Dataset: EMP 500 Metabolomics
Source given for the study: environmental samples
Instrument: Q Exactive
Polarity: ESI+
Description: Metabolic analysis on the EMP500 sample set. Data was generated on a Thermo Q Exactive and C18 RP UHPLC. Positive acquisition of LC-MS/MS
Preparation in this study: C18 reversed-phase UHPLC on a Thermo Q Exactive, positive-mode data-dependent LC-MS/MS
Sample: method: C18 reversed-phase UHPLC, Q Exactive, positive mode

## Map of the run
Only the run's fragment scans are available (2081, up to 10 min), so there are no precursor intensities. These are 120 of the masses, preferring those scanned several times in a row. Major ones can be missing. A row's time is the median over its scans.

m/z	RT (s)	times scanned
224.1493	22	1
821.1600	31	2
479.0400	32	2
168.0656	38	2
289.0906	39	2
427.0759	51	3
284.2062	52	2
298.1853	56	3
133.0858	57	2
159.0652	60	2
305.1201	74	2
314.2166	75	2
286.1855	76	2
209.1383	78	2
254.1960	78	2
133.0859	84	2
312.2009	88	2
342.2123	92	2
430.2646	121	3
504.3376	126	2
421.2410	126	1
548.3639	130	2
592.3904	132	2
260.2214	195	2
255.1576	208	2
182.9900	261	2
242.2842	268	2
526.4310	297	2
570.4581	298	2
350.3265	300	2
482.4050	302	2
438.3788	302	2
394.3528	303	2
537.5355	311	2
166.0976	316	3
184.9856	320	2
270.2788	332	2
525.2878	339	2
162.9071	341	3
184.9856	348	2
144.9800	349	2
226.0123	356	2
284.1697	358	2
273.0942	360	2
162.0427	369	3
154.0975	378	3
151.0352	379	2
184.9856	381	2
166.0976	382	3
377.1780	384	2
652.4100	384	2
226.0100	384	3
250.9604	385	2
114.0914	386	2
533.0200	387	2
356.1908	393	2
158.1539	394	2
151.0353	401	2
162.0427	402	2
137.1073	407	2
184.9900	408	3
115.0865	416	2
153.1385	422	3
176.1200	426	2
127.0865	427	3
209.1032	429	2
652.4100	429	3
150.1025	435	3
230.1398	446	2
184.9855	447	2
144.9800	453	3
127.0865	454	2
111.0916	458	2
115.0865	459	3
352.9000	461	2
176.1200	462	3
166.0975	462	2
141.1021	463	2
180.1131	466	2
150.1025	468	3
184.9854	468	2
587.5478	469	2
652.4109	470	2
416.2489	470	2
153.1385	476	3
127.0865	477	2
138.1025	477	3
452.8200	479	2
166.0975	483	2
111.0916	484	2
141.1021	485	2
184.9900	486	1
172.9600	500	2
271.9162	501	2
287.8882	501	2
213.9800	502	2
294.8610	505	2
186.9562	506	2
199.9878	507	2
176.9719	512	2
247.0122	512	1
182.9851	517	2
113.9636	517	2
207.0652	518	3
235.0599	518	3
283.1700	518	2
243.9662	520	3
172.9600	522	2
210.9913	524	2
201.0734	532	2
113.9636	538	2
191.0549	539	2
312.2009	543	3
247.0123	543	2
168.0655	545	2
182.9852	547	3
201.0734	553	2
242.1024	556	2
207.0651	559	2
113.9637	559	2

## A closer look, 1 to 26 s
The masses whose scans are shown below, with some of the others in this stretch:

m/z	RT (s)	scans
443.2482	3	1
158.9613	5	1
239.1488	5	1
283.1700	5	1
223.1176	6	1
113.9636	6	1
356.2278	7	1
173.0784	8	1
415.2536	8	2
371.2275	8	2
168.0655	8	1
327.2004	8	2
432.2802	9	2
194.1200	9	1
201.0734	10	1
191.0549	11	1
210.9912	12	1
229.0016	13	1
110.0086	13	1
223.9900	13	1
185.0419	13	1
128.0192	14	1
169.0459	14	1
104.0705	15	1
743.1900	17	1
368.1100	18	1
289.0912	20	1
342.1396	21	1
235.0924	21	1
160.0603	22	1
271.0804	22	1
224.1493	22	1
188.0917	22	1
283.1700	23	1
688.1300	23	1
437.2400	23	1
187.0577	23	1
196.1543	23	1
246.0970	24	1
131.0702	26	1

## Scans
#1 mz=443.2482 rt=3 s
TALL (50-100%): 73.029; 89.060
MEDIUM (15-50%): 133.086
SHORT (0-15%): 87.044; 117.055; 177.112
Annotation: C19H39O11+; most likely C19H38O11 as [M+H]+. No structure assigned.
Assigned peaks:
  177.112: C8H17O4+
  89.060: C4H9O2+
  87.044: C4H7O2+
  73.029: C3H5O2+
Structure candidates for C19H38O11 [M+H]+, most likely first:
  O=COCCOCCOCCOCCOCCOCCOCCOCCOCCO (in silico), p=17%
  O=C(O)CCOCCOCCOCCOCCOCCOCCOCCOCCO, p=5%
  something else, p=78%

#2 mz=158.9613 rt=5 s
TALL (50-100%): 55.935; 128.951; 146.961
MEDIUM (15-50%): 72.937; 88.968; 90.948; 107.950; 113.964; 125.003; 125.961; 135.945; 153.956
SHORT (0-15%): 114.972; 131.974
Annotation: Likely salt cluster ion.

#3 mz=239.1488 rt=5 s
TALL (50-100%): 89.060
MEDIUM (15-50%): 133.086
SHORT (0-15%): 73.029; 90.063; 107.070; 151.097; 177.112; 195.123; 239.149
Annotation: Likely pentaethylene glycol, OCCOCCOCCOCCOCCO (C10H22O6, [M+H]+). Class: Organooxygen compounds.
Assigned peaks:
  239.149: precursor
  195.123: C8H19O5+ (C2H4O lost)
  89.060: C4H9O2+ (piece *CCOCCO)
  73.029: C3H5O2+
Structure candidates for C10H22O6 [M+H]+, most likely first:
  pentaethylene glycol, OCCOCCOCCOCCOCCO, p=87%
  something else, p=13%

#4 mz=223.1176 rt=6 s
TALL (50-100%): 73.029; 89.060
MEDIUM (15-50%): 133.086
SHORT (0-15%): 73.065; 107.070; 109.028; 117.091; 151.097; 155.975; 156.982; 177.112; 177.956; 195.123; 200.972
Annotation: Tentatively 2-[2-[2-(2-hydroxyethoxy)ethoxy]ethoxy]ethyl formate, O=COCCOCCOCCOCCO or a related isomer (C9H18O6, [M+H]+). Class: Carboxylic acids and derivatives.
Assigned peaks:
  195.123: C8H19O5+ (CO lost)
  117.091: C6H13O2+
  89.060: C4H9O2+
  73.065: C4H9O+
  73.029: C3H5O2+
Structure candidates for C9H18O6 [M+H]+, most likely first:
  2-[2-[2-(2-hydroxyethoxy)ethoxy]ethoxy]ethyl formate, O=COCCOCCOCCOCCO, p=44%
  something else, p=56%

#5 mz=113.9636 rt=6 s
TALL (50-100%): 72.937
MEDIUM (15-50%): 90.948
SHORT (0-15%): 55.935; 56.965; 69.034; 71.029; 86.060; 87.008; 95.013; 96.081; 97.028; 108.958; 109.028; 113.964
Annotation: Reads as iron adduct ion (FeC2H4NO+).

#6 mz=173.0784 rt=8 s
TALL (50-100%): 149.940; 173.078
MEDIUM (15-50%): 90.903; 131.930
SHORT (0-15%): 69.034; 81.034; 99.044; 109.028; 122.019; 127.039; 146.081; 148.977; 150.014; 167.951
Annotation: Tentative composition C6H14NaO4+. Some main peaks are unassigned, so the spectrum may be mixed.

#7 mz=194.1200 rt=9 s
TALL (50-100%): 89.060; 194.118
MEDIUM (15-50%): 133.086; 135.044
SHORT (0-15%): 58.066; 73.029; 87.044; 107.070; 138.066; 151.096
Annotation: C11H16NO2+; most likely C11H15NO2 as [M+H]+. No structure assigned.
Assigned peaks:
  194.118: precursor
  135.044: C8H7O2+ (C3H9N lost)
  87.044: C4H7O2+
  58.066: C3H8N+

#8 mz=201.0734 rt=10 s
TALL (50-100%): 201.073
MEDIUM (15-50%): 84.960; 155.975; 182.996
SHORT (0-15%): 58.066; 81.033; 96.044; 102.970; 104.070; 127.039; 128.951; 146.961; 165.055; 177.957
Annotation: Likely inorganic or metal-containing ion. A better scan would help confirm this.

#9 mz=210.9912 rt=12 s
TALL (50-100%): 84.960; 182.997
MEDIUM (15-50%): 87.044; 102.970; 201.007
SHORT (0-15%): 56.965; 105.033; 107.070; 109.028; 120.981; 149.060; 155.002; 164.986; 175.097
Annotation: Losses from the precursor: CO to 182.997. Low-mass fragments fit 87.044 C4H7O2+. No formula scored well. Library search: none.

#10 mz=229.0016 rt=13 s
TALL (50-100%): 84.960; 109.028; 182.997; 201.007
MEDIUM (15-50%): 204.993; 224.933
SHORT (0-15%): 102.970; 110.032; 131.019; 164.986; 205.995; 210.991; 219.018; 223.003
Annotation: Reads as calcium adduct ion (CaC7H9O6+).

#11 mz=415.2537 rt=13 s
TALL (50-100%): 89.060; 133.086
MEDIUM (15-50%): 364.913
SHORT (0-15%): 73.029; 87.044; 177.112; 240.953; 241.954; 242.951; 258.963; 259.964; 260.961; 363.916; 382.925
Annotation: Likely Nonaethylene glycol, OCCOCCOCCOCCOCCOCCOCCOCCOCCO or a close isomer (C18H38O10, [M+H]+). A better scan would help confirm this.
Assigned peaks:
  177.112: C8H17O4+
  89.060: C4H9O2+
  87.044: C4H7O2+
Structure candidates for C18H38O10 [M+H]+, most likely first:
  Nonaethylene glycol, OCCOCCOCCOCCOCCOCCOCCOCCOCCO, p=38%
  OCCOCCOCCOCC(COCCO)COCCOCCOCCO, p=4%
  OCCOCCOCCOCCOCCOCC(O)CCC(CO)(CO)CO, p=4%
  something else, p=54%

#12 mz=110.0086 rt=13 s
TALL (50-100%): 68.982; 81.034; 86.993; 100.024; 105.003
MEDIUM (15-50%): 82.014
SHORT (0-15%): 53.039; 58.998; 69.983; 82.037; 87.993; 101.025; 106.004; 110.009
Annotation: Reads as magnesium adduct ion (MgC3H4NO2+).

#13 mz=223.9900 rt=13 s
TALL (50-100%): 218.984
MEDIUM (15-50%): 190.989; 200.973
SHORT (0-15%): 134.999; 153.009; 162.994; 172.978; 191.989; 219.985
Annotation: Likely metal adduct ion.

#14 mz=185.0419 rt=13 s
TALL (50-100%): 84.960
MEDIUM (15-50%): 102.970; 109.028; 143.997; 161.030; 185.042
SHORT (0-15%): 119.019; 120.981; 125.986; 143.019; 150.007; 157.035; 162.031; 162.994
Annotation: Tentative composition C6H10NaO5+. A better scan would help confirm this. Some main peaks are unassigned, so the spectrum may be mixed.

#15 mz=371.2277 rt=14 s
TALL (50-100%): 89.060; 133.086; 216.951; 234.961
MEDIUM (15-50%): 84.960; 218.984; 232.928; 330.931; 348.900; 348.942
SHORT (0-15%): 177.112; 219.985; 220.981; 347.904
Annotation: Tentatively Octaethylene glycol, OCCOCCOCCOCCOCCOCCOCCOCCO or a related isomer (C16H34O9, [M+H]+). Some main peaks are unassigned, so the spectrum may be mixed.

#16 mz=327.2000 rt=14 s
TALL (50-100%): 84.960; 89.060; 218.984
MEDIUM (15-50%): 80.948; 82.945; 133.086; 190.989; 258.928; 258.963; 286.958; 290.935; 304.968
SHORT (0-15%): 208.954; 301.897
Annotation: Tentative composition C14H31O8+. A better scan would help confirm this. Some main peaks are unassigned, so the spectrum may be mixed.

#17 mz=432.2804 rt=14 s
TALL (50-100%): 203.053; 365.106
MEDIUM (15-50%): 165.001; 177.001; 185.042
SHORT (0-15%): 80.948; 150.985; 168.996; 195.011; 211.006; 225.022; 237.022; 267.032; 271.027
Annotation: The ion is C18H42NO10+. A better scan would help confirm this. Some main peaks are unassigned, so the spectrum may be mixed.

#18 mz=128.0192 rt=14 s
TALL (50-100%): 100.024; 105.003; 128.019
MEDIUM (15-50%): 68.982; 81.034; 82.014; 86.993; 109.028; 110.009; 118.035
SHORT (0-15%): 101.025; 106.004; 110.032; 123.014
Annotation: Reads as magnesium adduct ion (MgC3H6NO3+).

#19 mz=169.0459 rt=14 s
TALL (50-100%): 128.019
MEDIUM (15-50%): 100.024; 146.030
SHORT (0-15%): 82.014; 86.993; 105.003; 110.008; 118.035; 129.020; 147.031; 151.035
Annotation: Reads as magnesium adduct ion (MgC5H9N2O3+).

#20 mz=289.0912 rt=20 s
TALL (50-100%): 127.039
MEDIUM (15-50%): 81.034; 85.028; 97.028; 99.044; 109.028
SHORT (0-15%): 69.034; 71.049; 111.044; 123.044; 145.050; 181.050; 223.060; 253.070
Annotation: The ion is C12H17O8+.
Assigned peaks:
  253.070: C12H13O6+ (2 H2O lost)
  223.060: C11H11O5+
  181.050: C9H9O4+
  145.050: C6H9O4+
  127.039: C6H7O3+
  123.044: C7H7O2+
  111.044: C6H7O2+
  109.028: C6H5O2+
  99.044: C5H7O2+
  97.028: C5H5O2+
  85.028: C4H5O2+
  81.034: C5H5O+
  71.049: C4H7O+
  69.034: C4H5O+

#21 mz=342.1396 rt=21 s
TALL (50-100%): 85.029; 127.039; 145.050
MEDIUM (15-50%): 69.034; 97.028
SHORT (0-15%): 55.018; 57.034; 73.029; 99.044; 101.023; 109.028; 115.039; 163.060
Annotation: C12H24NO10+; most likely C12H20O10 as [M+NH4]+. No structure assigned.
Assigned peaks:
  163.060: C6H11O5+
  145.050: C6H9O4+
  127.039: C6H7O3+
  109.028: C6H5O2+
  99.044: C5H7O2+
  97.028: C5H5O2+
  85.029: C4H5O2+
  69.034: C4H5O+
Structure candidates for C12H20O10 [M+NH4]+, most likely first:
  bis-fructose 2',1:2,1'-dianhydride, OCC1OC2(COC3(CO2)OC(CO)C(O)C3O)C(O)C1O, p=11%
  OCC1OC(O)C(O)C(O)C1OC1OC2COC(C2O)C1O, p=10%
  OCC1OC2OCC3(OCC(O)C(O)C3O)OC2C(O)C1O, p=10%
  OCC1OC2OC3C(OC(CO)C(O)C3O)OC2C(O)C1O, p=10%
  OCC1OC2OCC3(OC(CO)C(O)C3O)OC2C(O)C1O, p=9%
  something else, p=50%

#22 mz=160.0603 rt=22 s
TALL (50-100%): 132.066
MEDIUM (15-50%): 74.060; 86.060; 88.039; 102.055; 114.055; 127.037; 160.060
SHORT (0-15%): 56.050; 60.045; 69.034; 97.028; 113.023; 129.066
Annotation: The ion is C6H10NO4+. Possibly formed in the source.
Assigned peaks:
  160.060: precursor
  132.066: C5H10NO3+ (CO lost)
  114.055: C5H8NO2+ (CH2O2 lost)
  113.023: C5H5O3+ (CH5NO lost)
  102.055: C4H8NO2+ (C2H2O2 lost)
  97.028: C5H5O2+ (CH5NO2 lost)
  88.039: C3H6NO2+ (C3H4O2 lost)
  86.060: C4H8NO+ (C2H2O3 lost)
  74.060: C3H8NO+ (C3H2O3 lost)
  69.034: C4H5O+ (C2H5NO3 lost)
  60.045: C2H6NO+
  56.050: C3H6N+

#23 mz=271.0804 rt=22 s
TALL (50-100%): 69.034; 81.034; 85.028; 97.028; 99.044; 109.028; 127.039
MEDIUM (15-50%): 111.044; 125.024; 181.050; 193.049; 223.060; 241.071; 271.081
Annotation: The ion is C12H15O7+.
Assigned peaks:
  271.081: precursor
  241.071: C11H13O6+ (CH2O lost)
  223.060: C11H11O5+ (CH4O2 lost)
  193.049: C10H9O4+ (C2H6O3 lost)
  181.050: C9H9O4+ (C3H6O3 lost)
  127.039: C6H7O3+
  125.024: C6H5O3+
  111.044: C6H7O2+
  109.028: C6H5O2+
  99.044: C5H7O2+
  97.028: C5H5O2+
  85.028: C4H5O2+
  81.034: C5H5O+
  69.034: C4H5O+

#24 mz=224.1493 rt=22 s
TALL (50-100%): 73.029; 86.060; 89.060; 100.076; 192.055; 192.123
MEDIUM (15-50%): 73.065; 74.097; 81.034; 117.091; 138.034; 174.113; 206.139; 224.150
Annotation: Tentative composition C9H22NO5+.
Assigned peaks:
  224.150: precursor
  206.139: C9H20NO4+ (H2O lost)
  192.123: C8H18NO4+ (CH4O lost)
  174.113: C8H16NO3+
  117.091: C6H13O2+
  100.076: C5H10NO+
  89.060: C4H9O2+
  86.060: C4H8NO+
  81.034: C5H5O+
  74.097: C4H12N+
  73.065: C4H9O+
  73.029: C3H5O2+
Structure candidates, most likely first:
  5-(3-methoxypropylamino)pentane-1,2,3,4-tetrol, COCCCNCC(O)C(O)C(O)CO as [M+H]+, p=4%
  2-butoxyoxane-3,4,5-triol, CCCCOC1OCC(O)C(O)C1O as [M+NH4]+, p=4%
  2-(2-methylpropoxy)oxane-3,4,5-triol, CC(C)COC1OCC(O)C(O)C1O as [M+NH4]+, p=3%
  something else, p=89%

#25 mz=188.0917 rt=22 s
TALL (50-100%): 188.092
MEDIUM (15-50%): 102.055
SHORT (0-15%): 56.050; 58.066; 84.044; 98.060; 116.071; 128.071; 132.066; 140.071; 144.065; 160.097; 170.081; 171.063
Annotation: The ion is C8H14NO4+.
Assigned peaks:
  188.092: precursor
  170.081: C8H12NO3+ (H2O lost)
  160.097: C7H14NO3+ (CO lost)
  144.065: C6H10NO3+ (C2H4O lost)
  140.071: C7H10NO2+ (CH4O2 lost)
  132.066: C5H10NO3+ (C3H4O lost)
  128.071: C6H10NO2+ (C2H4O2 lost)
  116.071: C5H10NO2+ (C3H4O2 lost)
  102.055: C4H8NO2+ (C4H6O2 lost)
  98.060: C5H8NO+ (C3H6O3 lost)
  84.044: C4H6NO+
  58.066: C3H8N+
  56.050: C3H6N+

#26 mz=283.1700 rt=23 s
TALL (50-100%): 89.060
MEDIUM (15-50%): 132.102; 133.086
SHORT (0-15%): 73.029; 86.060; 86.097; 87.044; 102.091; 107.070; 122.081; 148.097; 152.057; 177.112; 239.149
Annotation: Low-mass fragments fit 148.097 C6H14NO3+, 132.102 C6H14NO2+, 102.091 C5H12NO+, 89.060 C4H9O2+, 86.097 C5H12N+. Often a marker: 89.060 (polyethylene glycol unit); isomers are possible. No formula scored well. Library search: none.

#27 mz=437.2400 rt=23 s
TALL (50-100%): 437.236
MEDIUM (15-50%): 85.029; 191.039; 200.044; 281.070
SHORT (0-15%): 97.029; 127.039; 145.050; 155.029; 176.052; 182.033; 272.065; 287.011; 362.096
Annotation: Low-mass fragments fit 127.039 C6H7O3+, 97.029 C5H5O2+, 85.029 C4H5O2+. No formula scored well. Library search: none.

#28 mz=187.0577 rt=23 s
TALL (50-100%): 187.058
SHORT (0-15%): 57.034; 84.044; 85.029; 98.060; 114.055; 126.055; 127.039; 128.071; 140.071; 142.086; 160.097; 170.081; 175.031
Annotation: The ion is C6H12NaO5+. Another ion of the same compound would help confirm this.

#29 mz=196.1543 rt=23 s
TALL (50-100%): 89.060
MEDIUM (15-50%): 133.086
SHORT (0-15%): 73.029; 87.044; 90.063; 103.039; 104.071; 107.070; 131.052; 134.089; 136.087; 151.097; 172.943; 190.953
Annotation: Tentatively 2-[2-(2-Ethoxyethoxy)ethoxy]ethanol, CCOCCOCCOCCO or a related isomer (C8H18O4, [M+NH4]+).
Assigned peaks:
  151.097: C6H15O4+ (C2H7N lost)
  107.070: C4H11O3+ (C4H11NO lost)
  103.039: C4H7O3+
  89.060: C4H9O2+
  73.029: C3H5O2+
Structure candidates for C8H18O4 [M+NH4]+, most likely first:
  2-[2-(2-Ethoxyethoxy)ethoxy]ethanol, CCOCCOCCOCCO, p=44%
  something else, p=56%

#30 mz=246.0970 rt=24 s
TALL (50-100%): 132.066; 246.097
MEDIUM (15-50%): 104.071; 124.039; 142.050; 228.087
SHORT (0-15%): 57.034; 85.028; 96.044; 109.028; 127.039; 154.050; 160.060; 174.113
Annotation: The ion is C10H16NO6+.
Assigned peaks:
  246.097: precursor
  228.087: C10H14NO5+ (H2O lost)
  174.113: C8H16NO3+ (C2O3 lost)
  160.060: C6H10NO4+ (C4H6O2 lost)
  154.050: C7H8NO3+ (C3H8O3 lost)
  142.050: C6H8NO3+
  132.066: C5H10NO3+
  127.039: C6H7O3+
  124.039: C6H6NO2+
  109.028: C6H5O2+
  104.071: C4H10NO2+
  96.044: C5H6NO+
  85.028: C4H5O2+
  57.034: C3H5O+

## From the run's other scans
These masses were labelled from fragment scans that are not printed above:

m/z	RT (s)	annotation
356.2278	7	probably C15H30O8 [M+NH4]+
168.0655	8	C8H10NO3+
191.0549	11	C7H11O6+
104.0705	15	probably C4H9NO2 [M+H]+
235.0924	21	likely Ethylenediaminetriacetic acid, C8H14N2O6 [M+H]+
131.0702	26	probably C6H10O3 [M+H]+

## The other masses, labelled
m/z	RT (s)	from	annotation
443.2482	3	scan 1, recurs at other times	probably C19H38O11 [M+H]+ (perhaps background, or a peak's tail)
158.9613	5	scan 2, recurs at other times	probably a salt cluster ion (perhaps background, or a peak's tail)
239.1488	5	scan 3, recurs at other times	likely pentaethylene glycol, C10H22O6 [M+H]+, usually a lab contaminant (perhaps background, or a peak's tail)
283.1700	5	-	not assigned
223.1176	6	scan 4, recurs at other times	tentatively 2-[2-[2-(2-hydroxyethoxy)ethoxy]ethoxy]ethyl formate or an isomer, C9H18O6 [M+H]+, usually a lab contaminant (perhaps background, or a peak's tail)
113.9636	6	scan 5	probably an iron adduct ion
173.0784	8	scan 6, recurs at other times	tentatively C6H14NaO4+ (the spectrum may be mixed) (perhaps background, or a peak's tail)
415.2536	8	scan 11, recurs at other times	likely Nonaethylene glycol or an isomer, C18H38O10 [M+H]+, usually a lab contaminant (perhaps background, or a peak's tail)
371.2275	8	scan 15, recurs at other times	tentatively Octaethylene glycol or an isomer, C16H34O9 [M+H]+ (the spectrum may be mixed), usually a lab contaminant (perhaps background, or a peak's tail)
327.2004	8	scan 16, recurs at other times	tentatively C14H31O8+ (the spectrum may be mixed) (perhaps background, or a peak's tail)
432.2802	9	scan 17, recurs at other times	probably C18H42NO10+ (the spectrum may be mixed) (perhaps background, or a peak's tail)
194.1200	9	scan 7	probably C11H15NO2 [M+H]+
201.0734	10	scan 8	probably an inorganic or metal-containing ion
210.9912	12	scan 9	not assigned
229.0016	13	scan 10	probably a calcium adduct ion
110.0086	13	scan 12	probably a magnesium adduct ion
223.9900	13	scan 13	probably a metal adduct ion
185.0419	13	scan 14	tentatively C6H10NaO5+ (the spectrum may be mixed)
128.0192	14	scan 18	probably a magnesium adduct ion
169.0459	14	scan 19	probably a magnesium adduct ion
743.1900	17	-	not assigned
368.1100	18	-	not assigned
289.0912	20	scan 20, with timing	probably [M+H-2H2O]+ of the molecule that gives 342.1396 (C12H20O10)
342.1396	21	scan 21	probably C12H20O10 [M+NH4]+
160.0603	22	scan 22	C6H10NO4+
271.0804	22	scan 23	C12H15O7+
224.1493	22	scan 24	tentatively C9H22NO5+
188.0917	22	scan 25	C8H14NO4+
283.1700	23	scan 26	not assigned
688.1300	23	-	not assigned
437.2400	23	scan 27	not assigned
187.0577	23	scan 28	probably C6H12NaO5+
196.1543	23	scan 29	tentatively 2-[2-(2-Ethoxyethoxy)ethoxy]ethanol or an isomer, C8H18O4 [M+NH4]+, usually a lab contaminant
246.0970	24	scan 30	C10H16NO6+

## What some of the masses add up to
- At 21 s, 2 masses probably come from one molecule, C12H20O10: 342.1396 [M+NH4]+ and 289.0912 [M+H-2H2O]+.